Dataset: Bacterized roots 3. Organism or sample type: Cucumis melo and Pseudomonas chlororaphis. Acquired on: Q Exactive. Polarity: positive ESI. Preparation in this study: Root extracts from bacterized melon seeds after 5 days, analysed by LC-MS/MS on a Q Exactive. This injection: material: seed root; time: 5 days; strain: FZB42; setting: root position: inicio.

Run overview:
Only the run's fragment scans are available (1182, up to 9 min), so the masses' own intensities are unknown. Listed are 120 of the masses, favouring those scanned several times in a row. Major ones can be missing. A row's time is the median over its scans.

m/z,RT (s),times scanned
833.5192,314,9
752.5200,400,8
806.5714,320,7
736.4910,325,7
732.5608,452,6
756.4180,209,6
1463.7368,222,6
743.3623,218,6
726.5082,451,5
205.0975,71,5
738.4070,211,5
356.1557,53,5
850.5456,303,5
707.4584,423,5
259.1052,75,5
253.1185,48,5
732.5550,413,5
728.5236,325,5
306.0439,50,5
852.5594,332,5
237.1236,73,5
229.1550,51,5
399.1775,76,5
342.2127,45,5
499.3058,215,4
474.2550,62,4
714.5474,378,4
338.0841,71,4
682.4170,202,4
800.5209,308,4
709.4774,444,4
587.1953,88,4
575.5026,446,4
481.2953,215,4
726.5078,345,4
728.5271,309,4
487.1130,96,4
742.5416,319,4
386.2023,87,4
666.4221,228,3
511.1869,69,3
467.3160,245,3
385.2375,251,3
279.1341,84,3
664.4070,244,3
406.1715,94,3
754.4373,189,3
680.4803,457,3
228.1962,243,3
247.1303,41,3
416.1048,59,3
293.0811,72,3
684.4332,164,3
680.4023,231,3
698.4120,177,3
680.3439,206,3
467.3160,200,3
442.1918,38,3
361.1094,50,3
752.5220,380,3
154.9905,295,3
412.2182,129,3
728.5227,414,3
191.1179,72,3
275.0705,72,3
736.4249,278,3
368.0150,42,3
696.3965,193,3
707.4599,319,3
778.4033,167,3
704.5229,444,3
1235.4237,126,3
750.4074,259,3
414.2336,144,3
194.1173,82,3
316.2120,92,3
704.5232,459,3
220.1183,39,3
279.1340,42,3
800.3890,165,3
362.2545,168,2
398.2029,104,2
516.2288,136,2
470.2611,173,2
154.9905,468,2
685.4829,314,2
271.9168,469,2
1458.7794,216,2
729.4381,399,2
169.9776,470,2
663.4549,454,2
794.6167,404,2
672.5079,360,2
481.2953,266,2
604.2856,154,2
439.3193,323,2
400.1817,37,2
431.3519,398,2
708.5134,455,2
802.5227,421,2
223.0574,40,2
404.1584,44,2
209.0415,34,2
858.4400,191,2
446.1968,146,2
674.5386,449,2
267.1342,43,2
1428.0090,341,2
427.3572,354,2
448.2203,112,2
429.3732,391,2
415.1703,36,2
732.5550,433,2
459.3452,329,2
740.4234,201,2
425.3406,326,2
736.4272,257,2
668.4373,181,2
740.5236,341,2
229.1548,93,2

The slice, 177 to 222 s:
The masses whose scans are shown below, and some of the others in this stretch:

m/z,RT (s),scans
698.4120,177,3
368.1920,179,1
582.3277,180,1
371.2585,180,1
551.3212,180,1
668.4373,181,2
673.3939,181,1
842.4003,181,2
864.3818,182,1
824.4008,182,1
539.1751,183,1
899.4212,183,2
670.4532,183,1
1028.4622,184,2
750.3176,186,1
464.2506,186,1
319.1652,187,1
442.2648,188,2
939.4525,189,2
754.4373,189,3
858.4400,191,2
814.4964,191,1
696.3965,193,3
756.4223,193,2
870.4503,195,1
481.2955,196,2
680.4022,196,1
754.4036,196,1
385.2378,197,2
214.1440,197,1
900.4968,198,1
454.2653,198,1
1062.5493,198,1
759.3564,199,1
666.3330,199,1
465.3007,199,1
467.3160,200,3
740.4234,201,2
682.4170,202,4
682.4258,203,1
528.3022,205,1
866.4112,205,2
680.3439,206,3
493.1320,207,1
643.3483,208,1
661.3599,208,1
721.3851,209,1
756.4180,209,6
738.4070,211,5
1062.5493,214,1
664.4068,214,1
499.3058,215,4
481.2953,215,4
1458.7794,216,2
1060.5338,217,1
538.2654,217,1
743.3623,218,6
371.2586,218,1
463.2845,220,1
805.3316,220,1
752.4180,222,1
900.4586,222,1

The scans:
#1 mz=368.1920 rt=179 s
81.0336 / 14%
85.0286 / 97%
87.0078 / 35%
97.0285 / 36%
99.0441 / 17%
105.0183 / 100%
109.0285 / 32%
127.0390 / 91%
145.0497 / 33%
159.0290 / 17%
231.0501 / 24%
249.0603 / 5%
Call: Ion C15H30NO9+, likely [M+NH4]+ of C15H26O9; structure open. Likely class: Fatty Acyls.
Candidates for C15H26O9 [M+NH4]+, with the chance of each:
  CCCCCCOC1OC(COC(=O)CC(=O)O)C(O)C(O)C1O (in silico) 18%
  not listed 82%
Fragment ions:
  81.0336 C5H5O+
  85.0286 C4H5O2+
  87.0078 C3H3O3+
  97.0285 C5H5O2+
  99.0441 C5H7O2+
  105.0183 C3H5O4+
  109.0285 C6H5O2+
  127.0390 C6H7O3+
  145.0497 C6H9O4+
  159.0290 C6H7O5+

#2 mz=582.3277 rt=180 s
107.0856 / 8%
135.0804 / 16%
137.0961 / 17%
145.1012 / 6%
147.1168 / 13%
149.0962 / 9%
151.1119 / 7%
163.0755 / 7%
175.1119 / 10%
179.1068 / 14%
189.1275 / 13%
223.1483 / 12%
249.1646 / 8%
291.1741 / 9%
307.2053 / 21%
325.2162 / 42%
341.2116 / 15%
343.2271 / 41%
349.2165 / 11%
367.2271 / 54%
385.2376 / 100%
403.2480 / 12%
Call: [M+NH4]+ of C30H44O10; a weak lead is CC(=O)C1C(O)CC2(C)C3CC=C4C(CC(OC5OC(CO)C(O)C(O)C5O)C(=O)C4(C)C)C3(C)C(=O)CC12C or something close to it.
Candidates for C30H44O10 [M+NH4]+, with the chance of each:
  CC(=O)C1C(O)CC2(C)C3CC=C4C(CC(OC5OC(CO)C(O)C(O)C5O)C(=O)C4(C)C)C3(C)C(=O)CC12C 39%
  not listed 61%
Fragment ions:
  107.0856 C8H11+
  135.0804 C9H11O+
  137.0961 C9H13O+
  145.1012 C11H13+
  147.1168 C11H15+
  149.0962 C10H13O+
  151.1119 C10H15O+
  163.0755 C10H11O2+
  175.1119 C12H15O+
  179.1068 C11H15O2+
  189.1275 C13H17O+
  223.1483 C17H19+
  249.1646 C19H21+
  291.1741 C21H23O+
  307.2053 C22H27O+
  325.2162 C22H29O2+
  341.2116 C22H29O3+
  343.2271 C22H31O3+
  385.2376 C24H33O4+
  403.2480 C24H35O5+

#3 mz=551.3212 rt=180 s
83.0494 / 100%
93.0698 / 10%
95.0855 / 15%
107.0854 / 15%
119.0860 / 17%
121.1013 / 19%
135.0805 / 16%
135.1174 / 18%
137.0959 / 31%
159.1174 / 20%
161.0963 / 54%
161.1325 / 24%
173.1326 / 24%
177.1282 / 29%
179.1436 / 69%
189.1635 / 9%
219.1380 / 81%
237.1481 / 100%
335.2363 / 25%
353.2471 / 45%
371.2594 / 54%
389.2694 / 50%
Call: Mass differences fit C6H10O5 to 389.2694. Tentative formulas, best first: C30H47O9+, score 0.50. Assuming C30H47O9+: assigned product ions: 389.2694 C24H37O4+, 371.2594 C24H35O3+, 353.2471 C24H33O2+, 237.1481 C14H21O3+, 219.1380 C14H19O2+, 189.1635 C14H21+, 179.1436 C12H19O+, 177.1282 C12H17O+, 173.1326 C13H17+, 161.1325 C12H17+, 161.0963 C11H13O+, 159.1174 C12H15+, 137.0959 C9H13O+, 135.1174 C10H15+, 135.0805 C9H11O+, 121.1013 C9H13+, 119.0860 C9H11+, 107.0854 C8H11+, 95.0855 C7H11+, 93.0698 C7H9+, 83.0494 C5H7O+.

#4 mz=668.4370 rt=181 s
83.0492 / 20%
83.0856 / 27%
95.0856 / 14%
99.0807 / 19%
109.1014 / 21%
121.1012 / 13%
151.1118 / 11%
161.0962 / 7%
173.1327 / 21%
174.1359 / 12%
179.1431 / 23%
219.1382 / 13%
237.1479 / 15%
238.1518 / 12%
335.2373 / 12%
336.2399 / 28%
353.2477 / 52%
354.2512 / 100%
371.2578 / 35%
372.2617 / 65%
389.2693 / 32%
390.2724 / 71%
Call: Ion C36H62NO10+, likely [M+NH4]+ of C36H58O10; structure open. This scan alone may not settle the call.
Fragment ions:
  83.0492 C5H7O+
  83.0856 C6H11+
  95.0856 C7H11+
  99.0807 C6H11O+
  109.1014 C8H13+
  121.1012 C9H13+
  151.1118 C10H15O+
  161.0962 C11H13O+
  173.1327 C13H17+
  179.1431 C12H19O+
  219.1382 C14H19O2+
  237.1479 C14H21O3+
  335.2373 C24H31O+
  353.2477 C24H33O2+
  371.2578 C24H35O3+
  389.2693 C24H37O4+

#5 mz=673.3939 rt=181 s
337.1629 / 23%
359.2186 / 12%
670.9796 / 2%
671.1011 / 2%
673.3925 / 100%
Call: Comes out with scan 4, and together they fit one molecule, C36H58O10, as [M+NH4]+ there and [M+Na]+ here. That would make the ion C36H58NaO10+.
Fragment ions:
  337.1629 C16H26NaO6+
  359.2186 C20H32NaO4+
  673.3925 C36H58NaO10+ precursor

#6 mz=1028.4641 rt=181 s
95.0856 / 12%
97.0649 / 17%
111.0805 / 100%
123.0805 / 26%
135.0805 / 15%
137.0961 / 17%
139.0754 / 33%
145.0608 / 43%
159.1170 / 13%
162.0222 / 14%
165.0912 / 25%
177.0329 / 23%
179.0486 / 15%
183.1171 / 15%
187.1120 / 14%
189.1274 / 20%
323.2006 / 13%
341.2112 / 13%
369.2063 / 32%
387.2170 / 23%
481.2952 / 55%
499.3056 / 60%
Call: Ion C48H74N3O19S+, likely [M+H]+ of C48H73N3O19S; structure open.
Fragment ions:
  95.0856 C7H11+
  97.0649 C6H9O+
  111.0805 C7H11O+
  123.0805 C8H11O+
  135.0805 C9H11O+
  137.0961 C9H13O+
  139.0754 C8H11O2+
  145.0608 C5H9N2O3+
  159.1170 C12H15+
  162.0222 C5H8NO3S+
  165.0912 C10H13O2+
  183.1171 C14H15+
  187.1120 C13H15O+
  189.1274 C13H17O+

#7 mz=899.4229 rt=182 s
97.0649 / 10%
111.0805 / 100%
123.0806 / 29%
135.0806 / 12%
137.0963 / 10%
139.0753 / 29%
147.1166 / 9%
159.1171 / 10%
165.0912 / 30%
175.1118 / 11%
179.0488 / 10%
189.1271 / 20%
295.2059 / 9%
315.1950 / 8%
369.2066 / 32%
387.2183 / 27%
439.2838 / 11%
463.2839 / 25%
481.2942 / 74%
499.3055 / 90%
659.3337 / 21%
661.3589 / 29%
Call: Fragments with one fitting formula: 159.1171 C12H15+, 147.1166 C11H15+, 137.0963 C9H13O+, 135.0806 C9H11O+, 123.0806 C8H11O+, 111.0805 C7H11O+, 97.0649 C6H9O+.

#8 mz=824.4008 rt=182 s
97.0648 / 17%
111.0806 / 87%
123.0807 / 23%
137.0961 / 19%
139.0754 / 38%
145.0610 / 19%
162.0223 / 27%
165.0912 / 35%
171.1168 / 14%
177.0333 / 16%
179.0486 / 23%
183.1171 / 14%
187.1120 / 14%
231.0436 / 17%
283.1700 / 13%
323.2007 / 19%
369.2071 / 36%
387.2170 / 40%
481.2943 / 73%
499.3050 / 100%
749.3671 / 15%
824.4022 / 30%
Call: Best ion formula, uncertain: C40H62N3O13S+.
Fragment ions:
  97.0648 C6H9O+
  111.0806 C7H11O+
  123.0807 C8H11O+
  137.0961 C9H13O+
  139.0754 C8H11O2+
  145.0610 C5H9N2O3+
  162.0223 C5H8NO3S+
  165.0912 C10H13O2+
  171.1168 C13H15+
  183.1171 C14H15+
  187.1120 C13H15O+
  283.1700 C19H23O2+
  369.2071 C23H29O4+
  749.3671 C38H57N2O11S+
  824.4022 C40H62N3O13S+ precursor

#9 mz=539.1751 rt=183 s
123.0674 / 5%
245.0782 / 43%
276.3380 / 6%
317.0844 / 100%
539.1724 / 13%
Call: Best ion formula, uncertain: C23H32NaO13+.
Fragment ions:
  245.0782 C12H14NaO4+
  317.0844 C11H18NaO9+
  539.1724 C23H32NaO13+ precursor

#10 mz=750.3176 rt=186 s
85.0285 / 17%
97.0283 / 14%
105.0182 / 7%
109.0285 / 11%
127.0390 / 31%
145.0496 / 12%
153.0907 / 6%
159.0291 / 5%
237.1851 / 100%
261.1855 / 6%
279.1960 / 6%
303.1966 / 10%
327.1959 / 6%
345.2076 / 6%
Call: Ion C33H52NO18+, likely [M+NH4]+ of C33H48O18; structure open.
Fragment ions:
  85.0285 C4H5O2+
  97.0283 C5H5O2+
  105.0182 C3H5O4+
  109.0285 C6H5O2+
  127.0390 C6H7O3+
  145.0496 C6H9O4+
  153.0907 C9H13O2+
  159.0291 C6H7O5+
  237.1851 C15H25O2+
  261.1855 C17H25O2+
  279.1960 C17H27O3+
  303.1966 C19H27O3+
  327.1959 C21H27O3+
  345.2076 C21H29O4+

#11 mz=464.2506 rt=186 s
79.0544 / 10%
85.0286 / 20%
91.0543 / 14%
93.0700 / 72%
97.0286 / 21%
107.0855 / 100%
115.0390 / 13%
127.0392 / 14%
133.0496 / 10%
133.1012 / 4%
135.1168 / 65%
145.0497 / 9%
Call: [M+NH4]+ of C21H34O10; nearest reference CC1(C)C2CC=C(COC3OC(COC4OCC(O)(CO)C4O)C(O)C(O)C3O)C1C2, or a close isomer. The isomer [(1S,5R)-6,6-Dimethylbicyclo[3.1.1]hept-2-en-2-yl]methyl 6-O-alpha-L-arabinopyranosyl-beta-D-glucopyranoside (CC1(C)C2CC=C(COC3OC(COC4OCC(O)C(O)C4O)C(O)C(O)C3O)C1C2) fits about as well.
Fragment ions:
  79.0544 C6H7+
  85.0286 C4H5O2+
  91.0543 C7H7+
  93.0700 C7H9+
  97.0286 C5H5O2+
  107.0855 C8H11+
  115.0390 C5H7O3+
  127.0392 C6H7O3+
  133.0496 C5H9O4+
  135.1168 C10H15+
  145.0497 C6H9O4+

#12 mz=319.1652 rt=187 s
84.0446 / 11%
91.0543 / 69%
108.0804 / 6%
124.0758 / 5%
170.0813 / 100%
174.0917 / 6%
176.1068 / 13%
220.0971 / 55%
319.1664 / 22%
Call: The ion is C17H23N2O4+.
Fragment ions:
  84.0446 C4H6NO+
  91.0543 C7H7+
  108.0804 C7H10N+
  124.0758 C7H10NO+
  170.0813 C8H12NO3+
  174.0917 C11H12NO+
  176.1068 C11H14NO+
  220.0971 C12H14NO3+
  319.1664 C17H23N2O4+ precursor

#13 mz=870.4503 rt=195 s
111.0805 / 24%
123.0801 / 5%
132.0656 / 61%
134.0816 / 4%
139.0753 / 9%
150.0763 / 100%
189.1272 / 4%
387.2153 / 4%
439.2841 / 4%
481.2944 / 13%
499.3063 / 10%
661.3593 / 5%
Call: Fragments with one fitting formula: 150.0763 C5H12NO4+, 132.0656 C5H10NO3+, 111.0805 C7H11O+.

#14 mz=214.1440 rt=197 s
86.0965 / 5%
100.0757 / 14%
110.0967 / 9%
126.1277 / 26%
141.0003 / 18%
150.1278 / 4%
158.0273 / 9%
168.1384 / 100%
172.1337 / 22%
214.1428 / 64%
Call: Ion C11H20NO3+, likely [M+H]+ of C11H19NO3; structure open.
Candidates for C11H19NO3 [M+H]+, with the chance of each:
  4-methyl-2-[[(Z)-4-oxopent-2-en-2-yl]amino]pentanoic acid, CC(=O)C=C(C)NC(CC(C)C)C(=O)O 30%
  CCC(C)C(NC(C)=CC(C)=O)C(=O)O (in silico) 3%
  not listed 67%
Fragment ions:
  86.0965 C5H12N+
  100.0757 C5H10NO+
  110.0967 C7H12N+
  126.1277 C8H16N+
  150.1278 C10H16N+
  168.1384 C10H18NO+
  172.1337 C9H18NO2+
  214.1428 C11H20NO3+ precursor

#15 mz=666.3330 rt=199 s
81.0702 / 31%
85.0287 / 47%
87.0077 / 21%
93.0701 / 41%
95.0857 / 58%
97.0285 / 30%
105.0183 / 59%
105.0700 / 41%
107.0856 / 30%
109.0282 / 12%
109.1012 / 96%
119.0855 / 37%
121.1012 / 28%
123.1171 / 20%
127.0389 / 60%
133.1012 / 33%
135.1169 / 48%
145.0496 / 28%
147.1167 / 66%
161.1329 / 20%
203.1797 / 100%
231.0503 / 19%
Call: Ion C30H52NO15+, likely [M+NH4]+ of C30H48O15; structure open.
Fragment ions:
  81.0702 C6H9+
  85.0287 C4H5O2+
  87.0077 C3H3O3+
  93.0701 C7H9+
  95.0857 C7H11+
  97.0285 C5H5O2+
  105.0183 C3H5O4+
  105.0700 C8H9+
  107.0856 C8H11+
  109.0282 C6H5O2+
  109.1012 C8H13+
  119.0855 C9H11+
  121.1012 C9H13+
  123.1171 C9H15+
  127.0389 C6H7O3+
  133.1012 C10H13+
  135.1169 C10H15+
  145.0496 C6H9O4+
  147.1167 C11H15+
  161.1329 C12H17+
  203.1797 C15H23+
  231.0503 C9H11O7+

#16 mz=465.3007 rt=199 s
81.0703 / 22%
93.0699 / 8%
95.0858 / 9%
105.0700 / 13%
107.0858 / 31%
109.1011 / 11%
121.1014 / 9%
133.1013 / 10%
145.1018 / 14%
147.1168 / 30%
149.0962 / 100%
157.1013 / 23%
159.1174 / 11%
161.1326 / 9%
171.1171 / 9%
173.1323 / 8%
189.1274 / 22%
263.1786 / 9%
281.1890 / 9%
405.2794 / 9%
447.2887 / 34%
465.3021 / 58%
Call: The ion is C30H41O4+.
Fragment ions:
  81.0703 C6H9+
  93.0699 C7H9+
  95.0858 C7H11+
  105.0700 C8H9+
  107.0858 C8H11+
  109.1011 C8H13+
  121.1014 C9H13+
  133.1013 C10H13+
  145.1018 C11H13+
  147.1168 C11H15+
  149.0962 C10H13O+
  157.1013 C12H13+
  159.1174 C12H15+
  161.1326 C12H17+
  171.1171 C13H15+
  173.1323 C13H17+
  189.1274 C13H17O+
  263.1786 C20H23+
  405.2794 C28H37O2+
  447.2887 C30H39O3+
  465.3021 C30H41O4+ precursor

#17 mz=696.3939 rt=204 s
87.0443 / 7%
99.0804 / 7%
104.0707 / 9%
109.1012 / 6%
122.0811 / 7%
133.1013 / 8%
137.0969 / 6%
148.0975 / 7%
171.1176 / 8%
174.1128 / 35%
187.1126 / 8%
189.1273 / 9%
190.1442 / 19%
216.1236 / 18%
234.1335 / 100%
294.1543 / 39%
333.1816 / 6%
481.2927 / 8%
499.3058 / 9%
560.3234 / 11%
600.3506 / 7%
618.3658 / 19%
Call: The ion is C36H58NO12+. Likely class: Steroids and steroid derivatives.
Fragment ions:
  87.0443 C4H7O2+
  99.0804 C6H11O+
  104.0707 C4H10NO2+
  109.1012 C8H13+
  122.0811 C4H12NO3+
  133.1013 C10H13+
  137.0969 C9H13O+
  148.0975 C6H14NO3+
  171.1176 C13H15+
  174.1128 C8H16NO3+
  187.1126 C13H15O+
  189.1273 C13H17O+
  190.1442 C9H20NO3+
  216.1236 C10H18NO4+
  234.1335 C10H20NO5+
  294.1543 C12H24NO7+
  499.3058 C30H43O6+
  560.3234 C31H46NO8+
  618.3658 C34H52NO9+

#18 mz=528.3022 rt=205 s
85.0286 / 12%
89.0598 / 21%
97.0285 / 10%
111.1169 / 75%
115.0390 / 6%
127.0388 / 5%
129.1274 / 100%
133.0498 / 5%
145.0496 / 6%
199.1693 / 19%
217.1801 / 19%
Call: Ion C23H46NO12+, likely [M+NH4]+ of C23H42O12; structure open. Likely class: Fatty Acyls.
Fragment ions:
  85.0286 C4H5O2+
  89.0598 C4H9O2+
  97.0285 C5H5O2+
  111.1169 C8H15+
  115.0390 C5H7O3+
  127.0388 C6H7O3+
  129.1274 C8H17O+
  133.0498 C5H9O4+
  145.0496 C6H9O4+
  199.1693 C12H23O2+
  217.1801 C12H25O3+

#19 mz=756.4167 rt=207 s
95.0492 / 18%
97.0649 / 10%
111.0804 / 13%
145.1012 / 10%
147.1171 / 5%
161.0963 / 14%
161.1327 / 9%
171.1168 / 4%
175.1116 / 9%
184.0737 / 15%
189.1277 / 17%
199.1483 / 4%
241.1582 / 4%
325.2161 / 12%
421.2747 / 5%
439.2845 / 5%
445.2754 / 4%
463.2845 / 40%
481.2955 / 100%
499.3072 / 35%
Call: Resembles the [M+NH4]+ spectrum of Cucurbitacin B 2-O-beta-D-glucoside (CC(=O)OC(C)(C)C=CC(=O)C(C)(O)C1C(O)CC2(C)C3CC=C4C(CC(OC5OC(CO)C(O)C(O)C5O)C(=O)C4(C)C)C3(C)C(=O)CC12C, m/z 738.4059); the precursor differs by +H2O. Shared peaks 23, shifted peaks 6. Ion formula C38H62NO14+. The formula is firmer than the structure.
Fragment ions:
  95.0492 C6H7O+
  97.0649 C6H9O+
  111.0804 C7H11O+
  145.1012 C11H13+
  147.1171 C11H15+
  161.0963 C11H13O+
  161.1327 C12H17+
  171.1168 C13H15+
  175.1116 C12H15O+
  189.1277 C13H17O+
  199.1483 C15H19+
  241.1582 C17H21O+
  325.2161 C22H29O2+
  439.2845 C28H39O4+
  499.3072 C30H43O6+

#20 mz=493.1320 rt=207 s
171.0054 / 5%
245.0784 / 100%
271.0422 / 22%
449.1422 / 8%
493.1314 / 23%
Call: Ion C21H26NaO12+, likely [M+Na]+ of C21H26O12; structure open.
Candidates for C21H26O12 [M+Na]+, with the chance of each:
  CCCCOC(=O)c1ccccc1C(=O)OC1OC(COC(=O)CC(=O)O)C(O)C(O)C1O (in silico) 14%
  not listed 86%
Fragment ions:
  245.0784 C12H14NaO4+
  271.0422 C9H12NaO8+
  449.1422 C20H26NaO10+
  493.1314 C21H26NaO12+ precursor

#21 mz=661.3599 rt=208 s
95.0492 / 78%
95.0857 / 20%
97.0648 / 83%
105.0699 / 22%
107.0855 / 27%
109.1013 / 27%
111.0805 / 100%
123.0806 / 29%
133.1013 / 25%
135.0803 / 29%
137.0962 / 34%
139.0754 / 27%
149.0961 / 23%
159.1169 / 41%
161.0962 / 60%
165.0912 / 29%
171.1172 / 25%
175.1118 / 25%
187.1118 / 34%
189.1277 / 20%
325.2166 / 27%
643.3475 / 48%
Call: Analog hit: 3-Epi-Isocucurbitacin D | CC(C)(O)C=CC(=O)C(C)(O)C1C(O)CC2(C)C3CC=C4C(CC(=O)C(O)C4(C)C)C3(C)C(=O)CC12C | [M+H-H2O]+ | delta +162.0528 | +C6H10O5. 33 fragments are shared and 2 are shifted. Ion formula C36H53O11+. Suggests a hexose added (glycoside). The scaffold is a hypothesis.
Fragment ions:
  95.0492 C6H7O+
  95.0857 C7H11+
  97.0648 C6H9O+
  105.0699 C8H9+
  107.0855 C8H11+
  109.1013 C8H13+
  111.0805 C7H11O+
  123.0806 C8H11O+
  133.1013 C10H13+
  135.0803 C9H11O+
  137.0962 C9H13O+
  139.0754 C8H11O2+
  149.0961 C10H13O+
  159.1169 C12H15+
  161.0962 C11H13O+
  165.0912 C10H13O2+
  171.1172 C13H15+
  175.1118 C12H15O+
  187.1118 C13H15O+
  189.1277 C13H17O+
  325.2166 C22H29O2+
  643.3475 C36H51O10+

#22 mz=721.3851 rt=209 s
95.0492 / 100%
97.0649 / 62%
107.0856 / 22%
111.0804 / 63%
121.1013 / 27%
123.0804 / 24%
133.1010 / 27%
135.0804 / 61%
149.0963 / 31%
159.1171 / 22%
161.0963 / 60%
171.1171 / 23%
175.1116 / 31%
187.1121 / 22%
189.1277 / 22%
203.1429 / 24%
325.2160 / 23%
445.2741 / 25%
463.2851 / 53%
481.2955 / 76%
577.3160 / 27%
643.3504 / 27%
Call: Fragments with one fitting formula: 171.1171 C13H15+, 159.1171 C12H15+, 149.0963 C10H13O+, 135.0804 C9H11O+, 133.1010 C10H13+, 123.0804 C8H11O+, 121.1013 C9H13+, 111.0804 C7H11O+, 107.0856 C8H11+, 97.0649 C6H9O+, 95.0492 C6H7O+. Tentative formulas, best first: C44H53N2O7+, score 0.12.

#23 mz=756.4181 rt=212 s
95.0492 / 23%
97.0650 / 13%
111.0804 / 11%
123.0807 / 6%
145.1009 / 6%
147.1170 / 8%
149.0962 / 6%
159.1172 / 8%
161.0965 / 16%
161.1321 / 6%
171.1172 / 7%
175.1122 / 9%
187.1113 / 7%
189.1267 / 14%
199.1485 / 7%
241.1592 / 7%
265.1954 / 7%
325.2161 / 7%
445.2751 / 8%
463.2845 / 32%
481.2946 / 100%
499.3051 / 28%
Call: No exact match. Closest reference: Cucurbitacin B 2-O-beta-D-glucoside, CC(=O)OC(C)(C)C=CC(=O)C(C)(O)C1C(O)CC2(C)C3CC=C4C(CC(OC5OC(CO)C(O)C(O)C5O)C(=O)C4(C)C)C3(C)C(=O)CC12C ([M+NH4]+ 738.4059), shifted by +18.0106 (+H2O). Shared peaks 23, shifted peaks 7. That gives C38H62NO14+. The scaffold is a hypothesis.
Fragment ions:
  95.0492 C6H7O+
  97.0650 C6H9O+
  111.0804 C7H11O+
  123.0807 C8H11O+
  145.1009 C11H13+
  147.1170 C11H15+
  149.0962 C10H13O+
  159.1172 C12H15+
  161.0965 C11H13O+
  161.1321 C12H17+
  171.1172 C13H15+
  175.1122 C12H15O+
  187.1113 C13H15O+
  189.1267 C13H17O+
  199.1485 C15H19+
  241.1592 C17H21O+
  325.2161 C22H29O2+
  499.3051 C30H43O6+

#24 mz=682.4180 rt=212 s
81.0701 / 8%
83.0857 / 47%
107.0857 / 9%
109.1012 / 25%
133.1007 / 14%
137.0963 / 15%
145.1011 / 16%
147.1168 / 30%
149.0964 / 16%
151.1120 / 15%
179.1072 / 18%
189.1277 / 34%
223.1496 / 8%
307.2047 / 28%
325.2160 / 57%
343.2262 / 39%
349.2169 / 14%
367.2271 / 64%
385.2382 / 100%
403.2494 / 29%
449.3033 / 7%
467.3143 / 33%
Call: Ion C36H60NO11+, likely [M+NH4]+ of C36H56O11; structure open.
Fragment ions:
  81.0701 C6H9+
  83.0857 C6H11+
  107.0857 C8H11+
  109.1012 C8H13+
  133.1007 C10H13+
  137.0963 C9H13O+
  145.1011 C11H13+
  147.1168 C11H15+
  149.0964 C10H13O+
  151.1120 C10H15O+
  179.1072 C11H15O2+
  189.1277 C13H17O+
  307.2047 C22H27O+
  325.2160 C22H29O2+
  343.2262 C22H31O3+
  349.2169 C24H29O2+
  367.2271 C24H31O3+
  385.2382 C24H33O4+
  403.2494 C24H35O5+

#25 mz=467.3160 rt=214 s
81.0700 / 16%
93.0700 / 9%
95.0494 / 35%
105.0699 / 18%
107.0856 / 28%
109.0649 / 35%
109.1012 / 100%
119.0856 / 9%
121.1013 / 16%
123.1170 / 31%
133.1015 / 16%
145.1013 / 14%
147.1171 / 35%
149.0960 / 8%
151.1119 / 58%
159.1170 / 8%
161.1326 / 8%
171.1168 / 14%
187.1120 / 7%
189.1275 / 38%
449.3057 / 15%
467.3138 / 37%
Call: The ion is C30H43O4+.
Fragment ions:
  81.0700 C6H9+
  93.0700 C7H9+
  95.0494 C6H7O+
  105.0699 C8H9+
  107.0856 C8H11+
  109.0649 C7H9O+
  109.1012 C8H13+
  119.0856 C9H11+
  121.1013 C9H13+
  123.1170 C9H15+
  133.1015 C10H13+
  145.1013 C11H13+
  147.1171 C11H15+
  149.0960 C10H13O+
  151.1119 C10H15O+
  159.1170 C12H15+
  161.1326 C12H17+
  171.1168 C13H15+
  187.1120 C13H15O+
  189.1275 C13H17O+
  449.3057 C30H41O3+
  467.3138 C30H43O4+ precursor

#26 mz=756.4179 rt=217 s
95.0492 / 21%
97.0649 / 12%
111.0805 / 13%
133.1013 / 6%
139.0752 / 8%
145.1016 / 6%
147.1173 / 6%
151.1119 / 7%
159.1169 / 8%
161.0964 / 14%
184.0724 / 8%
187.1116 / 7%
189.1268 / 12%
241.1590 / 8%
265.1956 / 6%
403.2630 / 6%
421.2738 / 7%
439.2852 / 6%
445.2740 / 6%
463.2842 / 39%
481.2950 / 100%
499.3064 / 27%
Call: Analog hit: Cucurbitacin B 2-O-beta-D-glucoside | CC(=O)OC(C)(C)C=CC(=O)C(C)(O)C1C(O)CC2(C)C3CC=C4C(CC(OC5OC(CO)C(O)C(O)C5O)C(=O)C4(C)C)C3(C)C(=O)CC12C | [M+NH4]+ | delta +18.0106 | +H2O. 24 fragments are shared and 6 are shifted. That gives C38H62NO14+. The scaffold is a hypothesis.
Fragment ions:
  95.0492 C6H7O+
  97.0649 C6H9O+
  111.0805 C7H11O+
  133.1013 C10H13+
  139.0752 C8H11O2+
  145.1016 C11H13+
  147.1173 C11H15+
  151.1119 C10H15O+
  159.1169 C12H15+
  161.0964 C11H13O+
  187.1116 C13H15O+
  189.1268 C13H17O+
  241.1590 C17H21O+
  439.2852 C28H39O4+
  499.3064 C30H43O6+

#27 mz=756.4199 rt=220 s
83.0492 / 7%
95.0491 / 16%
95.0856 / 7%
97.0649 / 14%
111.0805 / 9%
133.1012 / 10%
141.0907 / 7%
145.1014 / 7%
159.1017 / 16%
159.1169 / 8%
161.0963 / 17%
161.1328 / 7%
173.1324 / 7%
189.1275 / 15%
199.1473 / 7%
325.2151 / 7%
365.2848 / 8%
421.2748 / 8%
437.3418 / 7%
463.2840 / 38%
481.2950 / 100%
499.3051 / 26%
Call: Level 3: related to the [M+NH4]+ ion of Cucurbitacin B 2-O-beta-D-glucoside, CC(=O)OC(C)(C)C=CC(=O)C(C)(O)C1C(O)CC2(C)C3CC=C4C(CC(OC5OC(CO)C(O)C(O)C5O)C(=O)C4(C)C)C3(C)C(=O)CC12C, with +H2O (+18.0106 Da). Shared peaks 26, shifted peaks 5. That gives C38H62NO14+. The link is tentative.
Fragment ions:
  95.0491 C6H7O+
  95.0856 C7H11+
  97.0649 C6H9O+
  111.0805 C7H11O+
  133.1012 C10H13+
  141.0907 C8H13O2+
  145.1014 C11H13+
  159.1169 C12H15+
  161.0963 C11H13O+
  161.1328 C12H17+
  189.1275 C13H17O+
  199.1473 C15H19+
  325.2151 C22H29O2+
  499.3051 C30H43O6+

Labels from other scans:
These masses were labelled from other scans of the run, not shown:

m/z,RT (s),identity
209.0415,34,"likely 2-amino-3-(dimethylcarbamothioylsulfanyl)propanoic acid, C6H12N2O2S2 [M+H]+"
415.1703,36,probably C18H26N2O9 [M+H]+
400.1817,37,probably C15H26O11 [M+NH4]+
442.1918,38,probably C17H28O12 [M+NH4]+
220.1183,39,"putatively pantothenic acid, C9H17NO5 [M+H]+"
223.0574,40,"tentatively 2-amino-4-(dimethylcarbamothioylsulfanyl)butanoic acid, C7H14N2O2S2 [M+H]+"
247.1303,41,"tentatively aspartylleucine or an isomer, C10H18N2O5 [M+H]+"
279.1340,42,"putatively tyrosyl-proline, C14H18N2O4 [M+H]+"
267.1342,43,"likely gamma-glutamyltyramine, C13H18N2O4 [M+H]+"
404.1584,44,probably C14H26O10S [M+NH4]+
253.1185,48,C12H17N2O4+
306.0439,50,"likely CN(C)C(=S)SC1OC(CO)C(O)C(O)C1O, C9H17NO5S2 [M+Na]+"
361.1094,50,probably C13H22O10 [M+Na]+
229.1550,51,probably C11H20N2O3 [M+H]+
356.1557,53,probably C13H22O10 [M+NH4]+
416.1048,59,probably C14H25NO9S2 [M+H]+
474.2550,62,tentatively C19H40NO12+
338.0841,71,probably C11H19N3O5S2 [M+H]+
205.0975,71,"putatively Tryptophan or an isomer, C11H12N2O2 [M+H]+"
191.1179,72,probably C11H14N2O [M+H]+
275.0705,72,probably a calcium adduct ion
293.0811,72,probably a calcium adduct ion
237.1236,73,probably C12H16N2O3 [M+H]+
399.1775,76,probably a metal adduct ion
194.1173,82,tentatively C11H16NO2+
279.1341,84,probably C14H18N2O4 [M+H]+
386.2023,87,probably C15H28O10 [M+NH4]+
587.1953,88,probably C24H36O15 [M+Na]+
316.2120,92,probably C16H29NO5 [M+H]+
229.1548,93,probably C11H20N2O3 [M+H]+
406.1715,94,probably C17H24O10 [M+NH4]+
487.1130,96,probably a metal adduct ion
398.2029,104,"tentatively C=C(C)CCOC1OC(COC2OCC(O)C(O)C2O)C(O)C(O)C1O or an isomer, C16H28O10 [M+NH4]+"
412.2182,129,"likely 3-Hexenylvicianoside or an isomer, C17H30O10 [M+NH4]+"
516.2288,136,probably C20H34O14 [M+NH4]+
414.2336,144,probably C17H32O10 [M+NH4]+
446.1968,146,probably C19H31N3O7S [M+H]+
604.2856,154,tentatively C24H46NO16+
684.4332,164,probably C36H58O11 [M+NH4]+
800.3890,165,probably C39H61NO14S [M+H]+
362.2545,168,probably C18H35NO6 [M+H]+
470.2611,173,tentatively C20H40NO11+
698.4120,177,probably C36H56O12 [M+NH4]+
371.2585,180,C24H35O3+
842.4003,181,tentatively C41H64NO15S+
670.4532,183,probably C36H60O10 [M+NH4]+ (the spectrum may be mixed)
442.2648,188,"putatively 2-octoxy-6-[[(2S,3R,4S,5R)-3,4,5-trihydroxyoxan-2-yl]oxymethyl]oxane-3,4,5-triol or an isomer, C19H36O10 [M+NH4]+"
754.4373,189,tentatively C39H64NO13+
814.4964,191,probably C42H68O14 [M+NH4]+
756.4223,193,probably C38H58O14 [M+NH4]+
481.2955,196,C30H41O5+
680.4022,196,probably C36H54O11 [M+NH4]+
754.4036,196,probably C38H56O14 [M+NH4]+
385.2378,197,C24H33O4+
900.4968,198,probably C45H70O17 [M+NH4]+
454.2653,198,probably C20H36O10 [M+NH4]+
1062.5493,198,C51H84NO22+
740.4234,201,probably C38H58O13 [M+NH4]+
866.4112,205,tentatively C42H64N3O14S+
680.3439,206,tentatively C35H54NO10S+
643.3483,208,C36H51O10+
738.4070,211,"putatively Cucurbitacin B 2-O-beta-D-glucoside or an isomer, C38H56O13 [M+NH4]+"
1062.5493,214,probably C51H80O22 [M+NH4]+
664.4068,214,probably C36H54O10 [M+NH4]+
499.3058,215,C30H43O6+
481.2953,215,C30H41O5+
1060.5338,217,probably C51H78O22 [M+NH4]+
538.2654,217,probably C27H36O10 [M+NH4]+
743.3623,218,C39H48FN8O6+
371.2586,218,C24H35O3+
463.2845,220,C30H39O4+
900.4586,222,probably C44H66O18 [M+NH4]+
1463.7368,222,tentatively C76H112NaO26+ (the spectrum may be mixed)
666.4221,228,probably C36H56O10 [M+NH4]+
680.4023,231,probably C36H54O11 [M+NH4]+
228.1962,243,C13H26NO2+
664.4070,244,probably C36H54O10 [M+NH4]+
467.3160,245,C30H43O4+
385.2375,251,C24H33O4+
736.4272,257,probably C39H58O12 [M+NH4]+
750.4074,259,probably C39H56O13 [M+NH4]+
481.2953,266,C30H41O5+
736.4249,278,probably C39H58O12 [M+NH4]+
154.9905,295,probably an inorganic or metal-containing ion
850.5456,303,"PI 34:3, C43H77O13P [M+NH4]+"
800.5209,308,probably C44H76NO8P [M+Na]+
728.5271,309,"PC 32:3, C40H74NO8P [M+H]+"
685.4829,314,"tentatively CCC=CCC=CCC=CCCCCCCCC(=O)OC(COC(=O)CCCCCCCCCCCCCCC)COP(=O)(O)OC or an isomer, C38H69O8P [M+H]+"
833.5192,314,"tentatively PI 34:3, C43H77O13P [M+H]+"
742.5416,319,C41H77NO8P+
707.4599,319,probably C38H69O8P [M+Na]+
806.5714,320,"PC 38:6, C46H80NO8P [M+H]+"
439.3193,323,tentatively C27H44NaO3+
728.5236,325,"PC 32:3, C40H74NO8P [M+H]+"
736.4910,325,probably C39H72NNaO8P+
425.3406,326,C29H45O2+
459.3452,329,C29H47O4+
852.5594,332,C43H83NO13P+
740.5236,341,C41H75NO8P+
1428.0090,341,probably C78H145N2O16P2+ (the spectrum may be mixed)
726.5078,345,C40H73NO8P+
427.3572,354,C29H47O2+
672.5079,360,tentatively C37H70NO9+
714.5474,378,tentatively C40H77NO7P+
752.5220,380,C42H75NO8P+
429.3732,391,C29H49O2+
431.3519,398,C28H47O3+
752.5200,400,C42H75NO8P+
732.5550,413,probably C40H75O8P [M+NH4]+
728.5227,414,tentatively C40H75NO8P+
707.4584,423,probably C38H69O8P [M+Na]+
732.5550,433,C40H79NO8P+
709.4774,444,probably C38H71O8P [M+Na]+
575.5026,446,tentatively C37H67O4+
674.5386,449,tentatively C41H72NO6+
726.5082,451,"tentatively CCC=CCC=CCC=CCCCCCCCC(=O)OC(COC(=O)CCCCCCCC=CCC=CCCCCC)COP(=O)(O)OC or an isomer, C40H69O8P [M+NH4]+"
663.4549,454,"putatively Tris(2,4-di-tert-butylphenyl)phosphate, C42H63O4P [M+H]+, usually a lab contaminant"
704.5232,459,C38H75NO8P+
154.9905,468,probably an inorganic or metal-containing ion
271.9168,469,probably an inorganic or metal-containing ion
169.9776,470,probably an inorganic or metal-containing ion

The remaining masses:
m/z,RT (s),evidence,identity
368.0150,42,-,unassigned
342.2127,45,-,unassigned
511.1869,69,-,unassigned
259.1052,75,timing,probably [M+Na]+ of the molecule that gives 237.1236 (C12H16N2O3)
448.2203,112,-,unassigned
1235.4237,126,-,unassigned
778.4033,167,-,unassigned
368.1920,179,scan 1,probably C15H26O9 [M+NH4]+
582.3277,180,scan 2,"tentatively CC(=O)C1C(O)CC2(C)C3CC=C4C(CC(OC5OC(CO)C(O)C(O)C5O)C(=O)C4(C)C)C3(C)C(=O)CC12C or an isomer, C30H44O10 [M+NH4]+"
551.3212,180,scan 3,unassigned
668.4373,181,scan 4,probably C36H58O10 [M+NH4]+
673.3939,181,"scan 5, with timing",probably [M+Na]+ of the molecule that gives 668.4373 (C36H58O10)
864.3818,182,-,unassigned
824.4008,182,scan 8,tentatively C40H62N3O13S+
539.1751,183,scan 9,tentatively C23H32NaO13+
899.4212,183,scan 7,unassigned
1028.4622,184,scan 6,probably C48H73N3O19S [M+H]+
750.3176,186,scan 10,probably C33H48O18 [M+NH4]+
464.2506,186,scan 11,"tentatively CC1(C)C2CC=C(COC3OC(COC4OCC(O)(CO)C4O)C(O)C(O)C3O)C1C2 or an isomer, C21H34O10 [M+NH4]+"
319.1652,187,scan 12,C17H23N2O4+
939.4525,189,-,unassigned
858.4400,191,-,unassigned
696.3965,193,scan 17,C36H58NO12+
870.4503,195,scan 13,unassigned
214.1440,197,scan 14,probably C11H19NO3 [M+H]+
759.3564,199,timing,probably [M+Na]+ of the molecule that gives 754.4036 (C38H56O14)
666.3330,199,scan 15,probably C30H48O15 [M+NH4]+
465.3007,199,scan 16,C30H41O4+
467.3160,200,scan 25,C30H43O4+
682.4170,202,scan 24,probably C36H56O11 [M+NH4]+
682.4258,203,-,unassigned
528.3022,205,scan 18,probably C23H42O12 [M+NH4]+
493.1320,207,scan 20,probably C21H26O12 [M+Na]+
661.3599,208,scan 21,C36H53O11+
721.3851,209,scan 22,unassigned
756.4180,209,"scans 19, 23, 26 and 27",C38H62NO14+
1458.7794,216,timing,probably [2M+NH4]+ of the molecule that gives 738.4070 (putatively Cucurbitacin B 2-O-beta-D-glucoside or an isomer)
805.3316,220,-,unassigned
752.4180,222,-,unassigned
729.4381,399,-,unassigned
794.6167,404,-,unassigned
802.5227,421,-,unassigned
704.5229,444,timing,probably [M+NH4]+ of the molecule that gives 709.4774 (C38H71O8P)
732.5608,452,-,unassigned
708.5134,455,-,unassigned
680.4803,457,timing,"probably [M+NH4]+ of the molecule that gives 663.4549 (putatively Tris(2,4-di-tert-butylphenyl)phosphate), usually a lab contaminant"

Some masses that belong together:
- At 73 s, 2 masses probably come from one molecule, C12H16N2O3: 237.1236 [M+H]+ and 259.1052 [M+Na]+.
- At 181 s, 2 masses probably come from one molecule, C36H58O10: 668.4373 [M+NH4]+ and 673.3939 [M+Na]+.
- At 196 s, 2 masses probably come from one molecule, C38H56O14: 754.4036 [M+NH4]+ and 759.3564 [M+Na]+.
- At 211 s, 2 masses probably come from one molecule, putatively Cucurbitacin B 2-O-beta-D-glucoside or an isomer (C38H56O13): 738.4070 [M+NH4]+ and 1458.7794 [2M+NH4]+.
- At 444 s, 2 masses probably come from one molecule, C38H71O8P: 709.4774 [M+Na]+ and 704.5229 [M+NH4]+.
- At 454 s, 2 masses probably come from one molecule, putatively Tris(2,4-di-tert-butylphenyl)phosphate (C42H63O4P), usually a lab contaminant: 663.4549 [M+H]+ and 680.4803 [M+NH4]+.